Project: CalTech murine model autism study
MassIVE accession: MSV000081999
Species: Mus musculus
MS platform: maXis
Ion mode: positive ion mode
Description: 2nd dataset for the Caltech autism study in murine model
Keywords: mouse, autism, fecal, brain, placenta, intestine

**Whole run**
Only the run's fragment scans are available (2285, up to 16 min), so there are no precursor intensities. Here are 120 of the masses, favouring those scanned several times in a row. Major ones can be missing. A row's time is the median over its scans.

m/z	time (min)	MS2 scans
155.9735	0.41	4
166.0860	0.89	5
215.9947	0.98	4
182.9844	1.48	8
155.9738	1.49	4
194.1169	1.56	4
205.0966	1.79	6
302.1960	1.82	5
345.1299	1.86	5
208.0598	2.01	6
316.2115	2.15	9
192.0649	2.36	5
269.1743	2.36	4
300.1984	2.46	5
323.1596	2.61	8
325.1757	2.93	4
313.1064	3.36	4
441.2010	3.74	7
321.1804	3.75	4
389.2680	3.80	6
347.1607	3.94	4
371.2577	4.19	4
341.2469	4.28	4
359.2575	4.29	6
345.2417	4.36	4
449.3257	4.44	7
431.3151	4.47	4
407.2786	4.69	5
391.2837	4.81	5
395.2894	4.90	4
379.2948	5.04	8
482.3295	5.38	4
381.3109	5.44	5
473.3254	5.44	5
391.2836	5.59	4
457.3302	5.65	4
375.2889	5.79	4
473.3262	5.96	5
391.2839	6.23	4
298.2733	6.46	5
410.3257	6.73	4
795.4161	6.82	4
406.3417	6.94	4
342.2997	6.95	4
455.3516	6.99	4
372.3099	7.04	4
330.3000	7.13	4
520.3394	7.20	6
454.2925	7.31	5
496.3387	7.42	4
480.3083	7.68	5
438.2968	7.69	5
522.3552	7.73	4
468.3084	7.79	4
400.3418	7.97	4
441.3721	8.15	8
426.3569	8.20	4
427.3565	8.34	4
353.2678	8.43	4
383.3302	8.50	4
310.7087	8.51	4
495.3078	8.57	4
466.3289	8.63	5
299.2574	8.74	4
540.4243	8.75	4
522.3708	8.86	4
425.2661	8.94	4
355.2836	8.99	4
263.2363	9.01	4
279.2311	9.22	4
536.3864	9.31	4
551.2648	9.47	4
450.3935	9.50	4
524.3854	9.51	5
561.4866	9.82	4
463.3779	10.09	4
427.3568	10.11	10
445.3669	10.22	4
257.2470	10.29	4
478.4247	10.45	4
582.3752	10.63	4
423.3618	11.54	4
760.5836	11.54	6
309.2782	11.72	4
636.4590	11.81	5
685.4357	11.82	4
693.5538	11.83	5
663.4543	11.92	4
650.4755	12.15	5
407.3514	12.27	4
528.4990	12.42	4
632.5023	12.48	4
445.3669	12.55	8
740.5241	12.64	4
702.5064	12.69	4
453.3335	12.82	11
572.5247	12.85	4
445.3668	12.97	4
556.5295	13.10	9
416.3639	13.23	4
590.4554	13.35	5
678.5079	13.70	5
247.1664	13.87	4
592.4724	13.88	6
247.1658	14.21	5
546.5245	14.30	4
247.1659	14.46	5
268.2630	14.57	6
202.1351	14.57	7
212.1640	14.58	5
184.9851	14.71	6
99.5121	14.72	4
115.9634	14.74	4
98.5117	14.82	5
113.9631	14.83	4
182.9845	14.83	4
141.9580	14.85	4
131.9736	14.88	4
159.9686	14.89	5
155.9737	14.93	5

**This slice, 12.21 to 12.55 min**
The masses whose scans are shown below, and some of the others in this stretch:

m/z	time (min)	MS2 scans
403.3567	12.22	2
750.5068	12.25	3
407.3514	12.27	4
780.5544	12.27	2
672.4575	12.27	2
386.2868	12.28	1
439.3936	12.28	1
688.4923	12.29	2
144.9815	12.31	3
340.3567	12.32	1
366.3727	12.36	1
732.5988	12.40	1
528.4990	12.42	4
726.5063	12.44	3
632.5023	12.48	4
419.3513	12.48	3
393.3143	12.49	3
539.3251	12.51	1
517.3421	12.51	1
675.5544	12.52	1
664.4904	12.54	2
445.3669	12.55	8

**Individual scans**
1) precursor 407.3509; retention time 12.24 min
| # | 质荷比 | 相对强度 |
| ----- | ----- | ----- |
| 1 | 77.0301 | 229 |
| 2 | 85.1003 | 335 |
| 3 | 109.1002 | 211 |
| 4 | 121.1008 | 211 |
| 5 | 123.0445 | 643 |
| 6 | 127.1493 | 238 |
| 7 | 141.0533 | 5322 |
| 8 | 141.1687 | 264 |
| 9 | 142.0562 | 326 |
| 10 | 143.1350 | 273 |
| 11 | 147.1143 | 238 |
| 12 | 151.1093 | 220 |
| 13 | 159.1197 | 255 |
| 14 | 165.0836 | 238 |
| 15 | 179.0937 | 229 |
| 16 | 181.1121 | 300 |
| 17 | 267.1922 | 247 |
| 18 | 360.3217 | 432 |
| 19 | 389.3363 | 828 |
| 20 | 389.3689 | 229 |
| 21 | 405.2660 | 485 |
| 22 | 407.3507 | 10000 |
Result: Best ion formula, uncertain: C26H47O3+.
Peak assignments:
- 407.3507 = C26H47O3+ precursor
- 141.0533 = C7H9O3+
- 85.1003 = C6H13+

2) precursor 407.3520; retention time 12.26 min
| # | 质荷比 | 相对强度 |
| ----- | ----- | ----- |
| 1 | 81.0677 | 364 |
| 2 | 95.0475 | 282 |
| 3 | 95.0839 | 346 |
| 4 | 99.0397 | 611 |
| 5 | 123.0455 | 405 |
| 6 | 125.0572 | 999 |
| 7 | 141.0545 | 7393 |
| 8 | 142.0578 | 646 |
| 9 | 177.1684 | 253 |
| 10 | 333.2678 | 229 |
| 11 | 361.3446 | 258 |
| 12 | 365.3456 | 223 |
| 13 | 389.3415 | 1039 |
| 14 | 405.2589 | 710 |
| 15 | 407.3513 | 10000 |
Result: The ion is C26H47O3+. This scan alone may not settle the call.
Peak assignments:
- 407.3513 = C26H47O3+ precursor
- 141.0545 = C7H9O3+

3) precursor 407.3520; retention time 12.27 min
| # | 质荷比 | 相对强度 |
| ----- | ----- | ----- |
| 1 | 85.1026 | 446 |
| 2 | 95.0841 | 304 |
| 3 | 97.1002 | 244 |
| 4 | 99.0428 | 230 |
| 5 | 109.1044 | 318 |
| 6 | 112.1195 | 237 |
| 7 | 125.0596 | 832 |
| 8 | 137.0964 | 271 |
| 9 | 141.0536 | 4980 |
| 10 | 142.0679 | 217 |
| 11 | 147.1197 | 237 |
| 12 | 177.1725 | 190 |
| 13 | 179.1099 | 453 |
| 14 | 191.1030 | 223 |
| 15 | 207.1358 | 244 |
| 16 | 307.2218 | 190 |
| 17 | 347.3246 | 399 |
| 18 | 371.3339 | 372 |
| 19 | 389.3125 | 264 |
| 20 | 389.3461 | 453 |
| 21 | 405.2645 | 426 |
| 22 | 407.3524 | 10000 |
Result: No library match. No formula scored well. Fragments with one fitting formula: 141.0536 C7H9O3+, 125.0596 C7H9O2+.

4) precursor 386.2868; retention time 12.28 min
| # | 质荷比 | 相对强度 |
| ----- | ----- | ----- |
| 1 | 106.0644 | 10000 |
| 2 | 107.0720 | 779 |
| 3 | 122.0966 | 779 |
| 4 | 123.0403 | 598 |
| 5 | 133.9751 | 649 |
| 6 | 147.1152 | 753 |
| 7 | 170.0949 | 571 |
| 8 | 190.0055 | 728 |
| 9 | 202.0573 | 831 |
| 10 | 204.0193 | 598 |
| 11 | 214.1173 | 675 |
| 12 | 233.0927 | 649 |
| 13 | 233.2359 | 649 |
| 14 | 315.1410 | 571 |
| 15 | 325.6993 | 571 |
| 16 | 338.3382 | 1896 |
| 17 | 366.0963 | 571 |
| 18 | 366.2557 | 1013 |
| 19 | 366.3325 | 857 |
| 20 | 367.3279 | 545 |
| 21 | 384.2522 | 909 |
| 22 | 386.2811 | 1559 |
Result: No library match. No formula scored well. Fragments with one fitting formula: 170.0949 C12H12N+, 106.0644 C7H8N+.

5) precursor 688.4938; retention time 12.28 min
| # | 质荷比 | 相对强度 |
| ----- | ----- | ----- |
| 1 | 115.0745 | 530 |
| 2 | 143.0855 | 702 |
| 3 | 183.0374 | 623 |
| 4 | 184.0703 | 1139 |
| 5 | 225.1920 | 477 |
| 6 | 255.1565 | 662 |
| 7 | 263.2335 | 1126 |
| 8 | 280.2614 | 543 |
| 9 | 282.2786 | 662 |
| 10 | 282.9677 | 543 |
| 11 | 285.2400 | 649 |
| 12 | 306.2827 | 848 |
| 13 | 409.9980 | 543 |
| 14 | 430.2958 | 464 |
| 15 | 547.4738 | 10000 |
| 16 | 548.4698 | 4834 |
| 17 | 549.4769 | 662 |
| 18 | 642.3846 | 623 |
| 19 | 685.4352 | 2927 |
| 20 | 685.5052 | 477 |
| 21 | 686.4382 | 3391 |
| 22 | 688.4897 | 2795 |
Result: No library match. No formula scored well. Precursor loses C2H8NO4P to 547.4738. Fragments with one fitting formula: 115.0745 C6H11O2+.

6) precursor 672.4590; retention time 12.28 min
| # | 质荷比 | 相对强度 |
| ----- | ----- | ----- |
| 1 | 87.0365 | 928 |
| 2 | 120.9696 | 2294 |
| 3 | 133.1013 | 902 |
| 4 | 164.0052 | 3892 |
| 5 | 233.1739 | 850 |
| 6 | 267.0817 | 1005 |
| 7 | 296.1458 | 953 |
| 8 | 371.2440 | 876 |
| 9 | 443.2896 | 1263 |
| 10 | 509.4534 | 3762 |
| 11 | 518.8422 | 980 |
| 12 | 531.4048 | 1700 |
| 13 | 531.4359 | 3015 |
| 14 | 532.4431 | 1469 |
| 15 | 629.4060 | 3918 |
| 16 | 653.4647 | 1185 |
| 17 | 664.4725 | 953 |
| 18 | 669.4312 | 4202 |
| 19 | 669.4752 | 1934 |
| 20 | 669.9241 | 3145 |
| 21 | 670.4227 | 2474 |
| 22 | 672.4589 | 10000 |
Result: Fragments are those of a phosphatidylethanolamine. Mass fits PE 31:3, C36H66NO8P, as [M+H]+.
Peak assignments:
- 672.4589 = C36H67NO8P+ precursor
- 509.4534 = C32H61O4+
- 443.2896 = C24H44O5P+
- 233.1739 = C12H25O4+
- 133.1013 = C10H13+

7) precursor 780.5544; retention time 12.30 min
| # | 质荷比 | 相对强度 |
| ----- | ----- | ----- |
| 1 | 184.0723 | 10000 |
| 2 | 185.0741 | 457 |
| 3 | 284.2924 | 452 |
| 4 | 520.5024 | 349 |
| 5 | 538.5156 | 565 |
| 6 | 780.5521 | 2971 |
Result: phosphatidylcholine; PC 36:5; C44H78NO8P; [M+H]+. Sum composition; the individual chains are not resolved.
Peak assignments:
- 780.5521 = C44H79NO8P+ precursor
- 538.5156 = C34H68NO3+
- 284.2924 = C18H38NO+
- 184.0723 = C5H15NO4P+

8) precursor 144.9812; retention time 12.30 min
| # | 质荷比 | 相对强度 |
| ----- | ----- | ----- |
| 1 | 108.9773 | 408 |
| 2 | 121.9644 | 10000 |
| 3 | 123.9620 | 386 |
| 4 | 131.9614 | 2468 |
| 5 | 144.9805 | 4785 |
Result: Reads as inorganic or metal-containing ion.

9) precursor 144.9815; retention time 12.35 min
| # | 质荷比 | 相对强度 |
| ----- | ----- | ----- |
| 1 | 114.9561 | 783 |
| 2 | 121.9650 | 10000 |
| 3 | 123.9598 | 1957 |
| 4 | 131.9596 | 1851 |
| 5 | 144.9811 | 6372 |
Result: Reads as inorganic or metal-containing ion.

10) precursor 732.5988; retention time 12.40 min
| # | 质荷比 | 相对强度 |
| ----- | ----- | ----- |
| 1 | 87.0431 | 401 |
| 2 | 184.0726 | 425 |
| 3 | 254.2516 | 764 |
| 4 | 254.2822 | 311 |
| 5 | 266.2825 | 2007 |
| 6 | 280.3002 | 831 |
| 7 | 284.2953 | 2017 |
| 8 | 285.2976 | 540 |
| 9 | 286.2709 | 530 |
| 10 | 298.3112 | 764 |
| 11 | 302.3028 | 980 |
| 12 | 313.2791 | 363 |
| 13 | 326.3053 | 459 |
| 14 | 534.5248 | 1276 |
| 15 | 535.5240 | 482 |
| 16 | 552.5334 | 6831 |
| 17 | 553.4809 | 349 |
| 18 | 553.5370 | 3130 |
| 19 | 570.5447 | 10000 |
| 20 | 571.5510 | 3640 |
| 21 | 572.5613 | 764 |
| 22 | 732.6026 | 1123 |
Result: Likely formula C41H81NO9 ([M+H]+, ion C41H82NO9+).
Peak assignments:
- 732.6026 = C41H82NO9+ precursor
- 570.5447 = C35H72NO4+
- 552.5334 = C35H70NO3+
- 302.3028 = C18H40NO2+
- 266.2825 = C18H36N+
- 87.0431 = C4H7O2+

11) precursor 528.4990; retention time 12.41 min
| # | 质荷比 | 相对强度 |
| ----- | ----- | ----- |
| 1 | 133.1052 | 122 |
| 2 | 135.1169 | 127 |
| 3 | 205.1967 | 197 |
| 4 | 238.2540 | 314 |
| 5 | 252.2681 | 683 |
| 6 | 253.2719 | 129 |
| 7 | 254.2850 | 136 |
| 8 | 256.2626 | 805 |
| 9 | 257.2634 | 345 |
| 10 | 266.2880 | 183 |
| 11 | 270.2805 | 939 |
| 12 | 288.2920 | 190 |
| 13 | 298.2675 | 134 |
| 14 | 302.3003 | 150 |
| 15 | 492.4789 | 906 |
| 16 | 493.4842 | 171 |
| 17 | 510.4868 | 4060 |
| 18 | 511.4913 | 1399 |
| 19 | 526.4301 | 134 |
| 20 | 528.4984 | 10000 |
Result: Best ion formula, uncertain: C32H66NO4+. This scan alone may not settle the call.
Peak assignments:
- 528.4984 = C32H66NO4+ precursor
- 510.4868 = C32H64NO3+ (loss of H2O)
- 256.2626 = C16H34NO+
- 252.2681 = C17H34N+

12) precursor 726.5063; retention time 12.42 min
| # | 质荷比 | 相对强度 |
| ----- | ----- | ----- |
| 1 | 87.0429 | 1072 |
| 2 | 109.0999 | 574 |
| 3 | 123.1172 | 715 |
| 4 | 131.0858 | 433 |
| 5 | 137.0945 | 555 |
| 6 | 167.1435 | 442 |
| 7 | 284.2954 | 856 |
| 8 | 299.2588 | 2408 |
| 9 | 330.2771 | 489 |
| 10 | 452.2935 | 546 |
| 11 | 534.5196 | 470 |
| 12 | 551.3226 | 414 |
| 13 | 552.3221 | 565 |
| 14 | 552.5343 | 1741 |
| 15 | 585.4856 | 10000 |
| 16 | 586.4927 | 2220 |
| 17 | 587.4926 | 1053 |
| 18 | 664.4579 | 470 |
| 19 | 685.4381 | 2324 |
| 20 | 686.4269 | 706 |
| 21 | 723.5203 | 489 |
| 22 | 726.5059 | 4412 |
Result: Fragments are those of a phosphatidylethanolamine. Mass fits PE 35:4, C40H72NO8P, as [M+H]+.
Peak assignments:
- 726.5059 = C40H73NO8P+ precursor
- 586.4927 = C34H69NO4P+
- 585.4856 = C38H65O4+
- 534.5196 = C35H68NO2+
- 330.2771 = C22H36NO+
- 299.2588 = C21H33N+•
- 137.0945 = C9H13O+
- 131.0858 = C10H11+
- 109.0999 = C8H13+
- 87.0429 = C4H7O2+

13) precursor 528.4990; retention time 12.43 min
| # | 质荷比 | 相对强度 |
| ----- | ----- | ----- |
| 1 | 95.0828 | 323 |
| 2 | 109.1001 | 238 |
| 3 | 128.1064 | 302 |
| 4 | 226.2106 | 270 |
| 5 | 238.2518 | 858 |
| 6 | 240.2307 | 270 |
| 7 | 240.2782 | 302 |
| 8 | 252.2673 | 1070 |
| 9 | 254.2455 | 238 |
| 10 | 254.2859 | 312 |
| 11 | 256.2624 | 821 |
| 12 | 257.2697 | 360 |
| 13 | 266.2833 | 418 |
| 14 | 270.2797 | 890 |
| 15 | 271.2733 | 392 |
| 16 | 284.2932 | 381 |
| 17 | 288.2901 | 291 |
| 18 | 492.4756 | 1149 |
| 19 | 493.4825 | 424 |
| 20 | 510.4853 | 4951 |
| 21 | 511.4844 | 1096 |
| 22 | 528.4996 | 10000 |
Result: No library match. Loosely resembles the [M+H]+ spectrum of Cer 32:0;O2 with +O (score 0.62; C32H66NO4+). Ranked ion formulas (unconfirmed): C32H66NO4+ 0.77. Top candidate: [M+H]+ of C32H65NO4. Under C32H66NO4+: fragments: 510.4853 C32H64NO3+, 492.4756 C32H62NO2+, 284.2932 C18H38NO+, 266.2833 C18H36N+, 256.2624 C16H34NO+, 254.2455 C16H32NO+, 252.2673 C17H34N+, 240.2307 C15H30NO+, 238.2518 C16H32N+, 128.1064 C7H14NO+, 109.1001 C8H13+. Precursor loses 2 H2O to 492.4756.

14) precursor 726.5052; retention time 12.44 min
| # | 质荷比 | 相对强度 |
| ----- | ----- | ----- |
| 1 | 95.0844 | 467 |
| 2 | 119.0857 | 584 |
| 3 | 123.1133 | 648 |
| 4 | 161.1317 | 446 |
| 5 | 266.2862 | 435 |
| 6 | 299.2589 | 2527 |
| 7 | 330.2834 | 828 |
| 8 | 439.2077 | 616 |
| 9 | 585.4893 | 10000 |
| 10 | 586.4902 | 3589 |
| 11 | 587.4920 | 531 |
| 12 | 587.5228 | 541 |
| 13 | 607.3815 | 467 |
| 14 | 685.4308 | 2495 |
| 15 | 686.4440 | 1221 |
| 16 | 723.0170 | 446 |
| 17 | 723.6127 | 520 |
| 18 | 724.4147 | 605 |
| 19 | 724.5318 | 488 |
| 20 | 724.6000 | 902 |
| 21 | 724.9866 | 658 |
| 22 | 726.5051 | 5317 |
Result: The ion is C40H73NO8P+.

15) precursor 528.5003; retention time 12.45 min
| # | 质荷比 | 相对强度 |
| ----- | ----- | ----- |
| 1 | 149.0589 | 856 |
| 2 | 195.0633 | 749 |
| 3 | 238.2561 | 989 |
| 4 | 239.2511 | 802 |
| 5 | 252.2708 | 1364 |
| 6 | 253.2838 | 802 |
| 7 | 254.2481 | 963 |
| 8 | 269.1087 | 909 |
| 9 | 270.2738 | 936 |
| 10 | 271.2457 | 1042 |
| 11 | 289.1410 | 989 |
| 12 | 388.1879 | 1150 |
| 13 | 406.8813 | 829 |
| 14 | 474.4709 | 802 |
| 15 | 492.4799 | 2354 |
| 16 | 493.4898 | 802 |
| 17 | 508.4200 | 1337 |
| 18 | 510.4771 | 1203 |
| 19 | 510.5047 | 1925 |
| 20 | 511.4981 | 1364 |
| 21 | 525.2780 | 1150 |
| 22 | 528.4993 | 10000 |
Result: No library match. No formula scored well.

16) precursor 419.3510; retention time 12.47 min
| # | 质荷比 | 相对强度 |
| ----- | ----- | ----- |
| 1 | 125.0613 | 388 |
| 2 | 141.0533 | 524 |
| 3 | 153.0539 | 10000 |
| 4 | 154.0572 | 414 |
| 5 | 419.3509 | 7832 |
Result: Likely formula C27H46O3 ([M+H]+, ion C27H47O3+).
Chance of each structure for C27H46O3 [M+H]+:
- CCCCCCCCCCCCCCCCCCCCC1=CC(=O)C=C(OC)C1=O (in silico): 8%
- COc1c(O)cc(O)cc1CCC(C)CCCC(C)CCCC(C)CCC=C(C)C: 4%
- other: 88%
Peak assignments:
- 419.3509 = C27H47O3+ precursor
- 153.0539 = C8H9O3+
- 141.0533 = C7H9O3+

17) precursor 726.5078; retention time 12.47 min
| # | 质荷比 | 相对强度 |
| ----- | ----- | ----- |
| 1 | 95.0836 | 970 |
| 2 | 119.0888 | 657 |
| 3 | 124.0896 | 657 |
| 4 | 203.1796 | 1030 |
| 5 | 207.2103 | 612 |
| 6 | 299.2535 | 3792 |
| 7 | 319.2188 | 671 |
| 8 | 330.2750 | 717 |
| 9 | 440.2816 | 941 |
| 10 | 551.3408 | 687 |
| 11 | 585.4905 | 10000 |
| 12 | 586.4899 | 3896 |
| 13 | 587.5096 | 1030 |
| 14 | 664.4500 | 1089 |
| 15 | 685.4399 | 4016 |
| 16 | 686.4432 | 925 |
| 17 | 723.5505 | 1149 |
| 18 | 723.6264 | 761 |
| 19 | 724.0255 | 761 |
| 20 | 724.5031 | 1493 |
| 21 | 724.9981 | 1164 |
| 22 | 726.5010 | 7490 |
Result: The ion is C40H73NO8P+. This scan alone may not settle the call.

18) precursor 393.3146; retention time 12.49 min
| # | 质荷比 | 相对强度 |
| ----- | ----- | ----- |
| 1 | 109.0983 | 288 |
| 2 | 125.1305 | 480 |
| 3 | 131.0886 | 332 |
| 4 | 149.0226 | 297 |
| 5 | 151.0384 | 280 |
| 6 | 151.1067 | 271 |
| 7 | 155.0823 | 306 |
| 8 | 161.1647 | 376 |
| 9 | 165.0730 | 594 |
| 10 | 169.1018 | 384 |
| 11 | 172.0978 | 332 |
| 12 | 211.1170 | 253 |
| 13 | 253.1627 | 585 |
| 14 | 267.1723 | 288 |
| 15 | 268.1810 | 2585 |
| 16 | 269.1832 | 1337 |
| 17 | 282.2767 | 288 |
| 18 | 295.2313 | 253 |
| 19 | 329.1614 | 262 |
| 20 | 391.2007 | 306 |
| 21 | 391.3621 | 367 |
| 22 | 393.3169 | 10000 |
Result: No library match. No formula scored well. Fragments with one fitting formula: 151.1067 C5H15N2O3+.

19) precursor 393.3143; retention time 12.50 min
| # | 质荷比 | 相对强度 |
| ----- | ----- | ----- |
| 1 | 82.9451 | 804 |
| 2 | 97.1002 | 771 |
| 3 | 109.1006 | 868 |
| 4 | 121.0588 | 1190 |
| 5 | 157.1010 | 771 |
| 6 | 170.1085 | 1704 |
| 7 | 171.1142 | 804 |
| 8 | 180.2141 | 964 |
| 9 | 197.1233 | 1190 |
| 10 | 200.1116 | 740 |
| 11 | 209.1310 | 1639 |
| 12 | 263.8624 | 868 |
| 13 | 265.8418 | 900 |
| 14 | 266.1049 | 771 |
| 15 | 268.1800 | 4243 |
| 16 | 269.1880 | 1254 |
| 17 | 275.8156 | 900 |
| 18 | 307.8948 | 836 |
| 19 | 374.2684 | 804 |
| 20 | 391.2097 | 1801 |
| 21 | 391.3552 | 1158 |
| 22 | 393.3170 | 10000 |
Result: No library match. No formula scored well. Fragments with one fitting formula: 109.1006 C8H13+, 97.1002 C7H13+.

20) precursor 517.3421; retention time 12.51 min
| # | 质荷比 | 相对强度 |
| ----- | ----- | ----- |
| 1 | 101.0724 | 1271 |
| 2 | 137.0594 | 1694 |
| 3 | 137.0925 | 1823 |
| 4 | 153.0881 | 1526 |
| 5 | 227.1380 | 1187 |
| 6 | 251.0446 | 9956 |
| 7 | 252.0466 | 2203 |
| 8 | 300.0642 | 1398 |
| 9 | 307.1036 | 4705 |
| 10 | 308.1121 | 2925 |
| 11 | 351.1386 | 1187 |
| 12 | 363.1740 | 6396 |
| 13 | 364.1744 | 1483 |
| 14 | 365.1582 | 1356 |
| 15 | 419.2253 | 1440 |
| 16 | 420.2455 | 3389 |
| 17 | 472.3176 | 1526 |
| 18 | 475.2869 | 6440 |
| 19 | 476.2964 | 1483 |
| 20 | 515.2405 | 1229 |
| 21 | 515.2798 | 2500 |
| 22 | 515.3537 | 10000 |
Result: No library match. No formula scored well. Fragments with one fitting formula: 137.0594 C8H9O2+.

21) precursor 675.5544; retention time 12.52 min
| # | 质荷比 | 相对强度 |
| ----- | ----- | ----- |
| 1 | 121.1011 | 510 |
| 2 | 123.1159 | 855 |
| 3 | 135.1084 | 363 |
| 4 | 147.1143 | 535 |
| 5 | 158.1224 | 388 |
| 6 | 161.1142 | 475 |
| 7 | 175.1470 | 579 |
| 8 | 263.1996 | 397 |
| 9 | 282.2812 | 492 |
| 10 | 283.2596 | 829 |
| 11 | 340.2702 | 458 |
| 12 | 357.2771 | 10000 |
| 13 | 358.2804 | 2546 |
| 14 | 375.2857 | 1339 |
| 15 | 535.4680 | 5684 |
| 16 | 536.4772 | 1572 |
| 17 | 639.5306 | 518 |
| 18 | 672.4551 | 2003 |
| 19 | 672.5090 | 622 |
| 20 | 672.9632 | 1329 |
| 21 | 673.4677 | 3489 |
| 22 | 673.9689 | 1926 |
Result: The ion is C42H75O6+.
Peak assignments:
- 639.5306 = C42H71O4+ (loss of 2 H2O)
- 535.4680 = C34H63O4+
- 357.2771 = C24H37O2+
- 175.1470 = C13H19+
- 123.1159 = C9H15+
- 121.1011 = C9H13+

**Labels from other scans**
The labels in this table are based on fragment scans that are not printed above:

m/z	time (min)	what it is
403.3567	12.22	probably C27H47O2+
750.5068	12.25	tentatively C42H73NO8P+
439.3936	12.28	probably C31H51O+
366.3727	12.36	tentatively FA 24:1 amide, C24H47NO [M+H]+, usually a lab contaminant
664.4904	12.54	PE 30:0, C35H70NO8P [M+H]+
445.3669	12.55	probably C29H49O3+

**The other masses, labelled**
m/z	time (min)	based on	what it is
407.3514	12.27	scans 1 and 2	tentatively C26H47O3+
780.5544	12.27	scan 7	PC 36:5, C44H78NO8P [M+H]+
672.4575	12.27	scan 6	PE 31:3, C36H66NO8P [M+H]+
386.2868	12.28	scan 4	unlabelled
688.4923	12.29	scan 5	unlabelled
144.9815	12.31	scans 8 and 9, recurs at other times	probably an inorganic or metal-containing ion (perhaps background, or a peak's tail)
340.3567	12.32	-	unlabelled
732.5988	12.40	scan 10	probably C41H81NO9 [M+H]+
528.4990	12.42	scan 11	tentatively C32H66NO4+
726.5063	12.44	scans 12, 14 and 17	PE 35:4, C40H72NO8P [M+H]+
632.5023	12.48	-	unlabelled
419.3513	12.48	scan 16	probably C27H46O3 [M+H]+
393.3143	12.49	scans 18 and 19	unlabelled
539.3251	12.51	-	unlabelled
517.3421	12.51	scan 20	unlabelled
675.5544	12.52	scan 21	C42H75O6+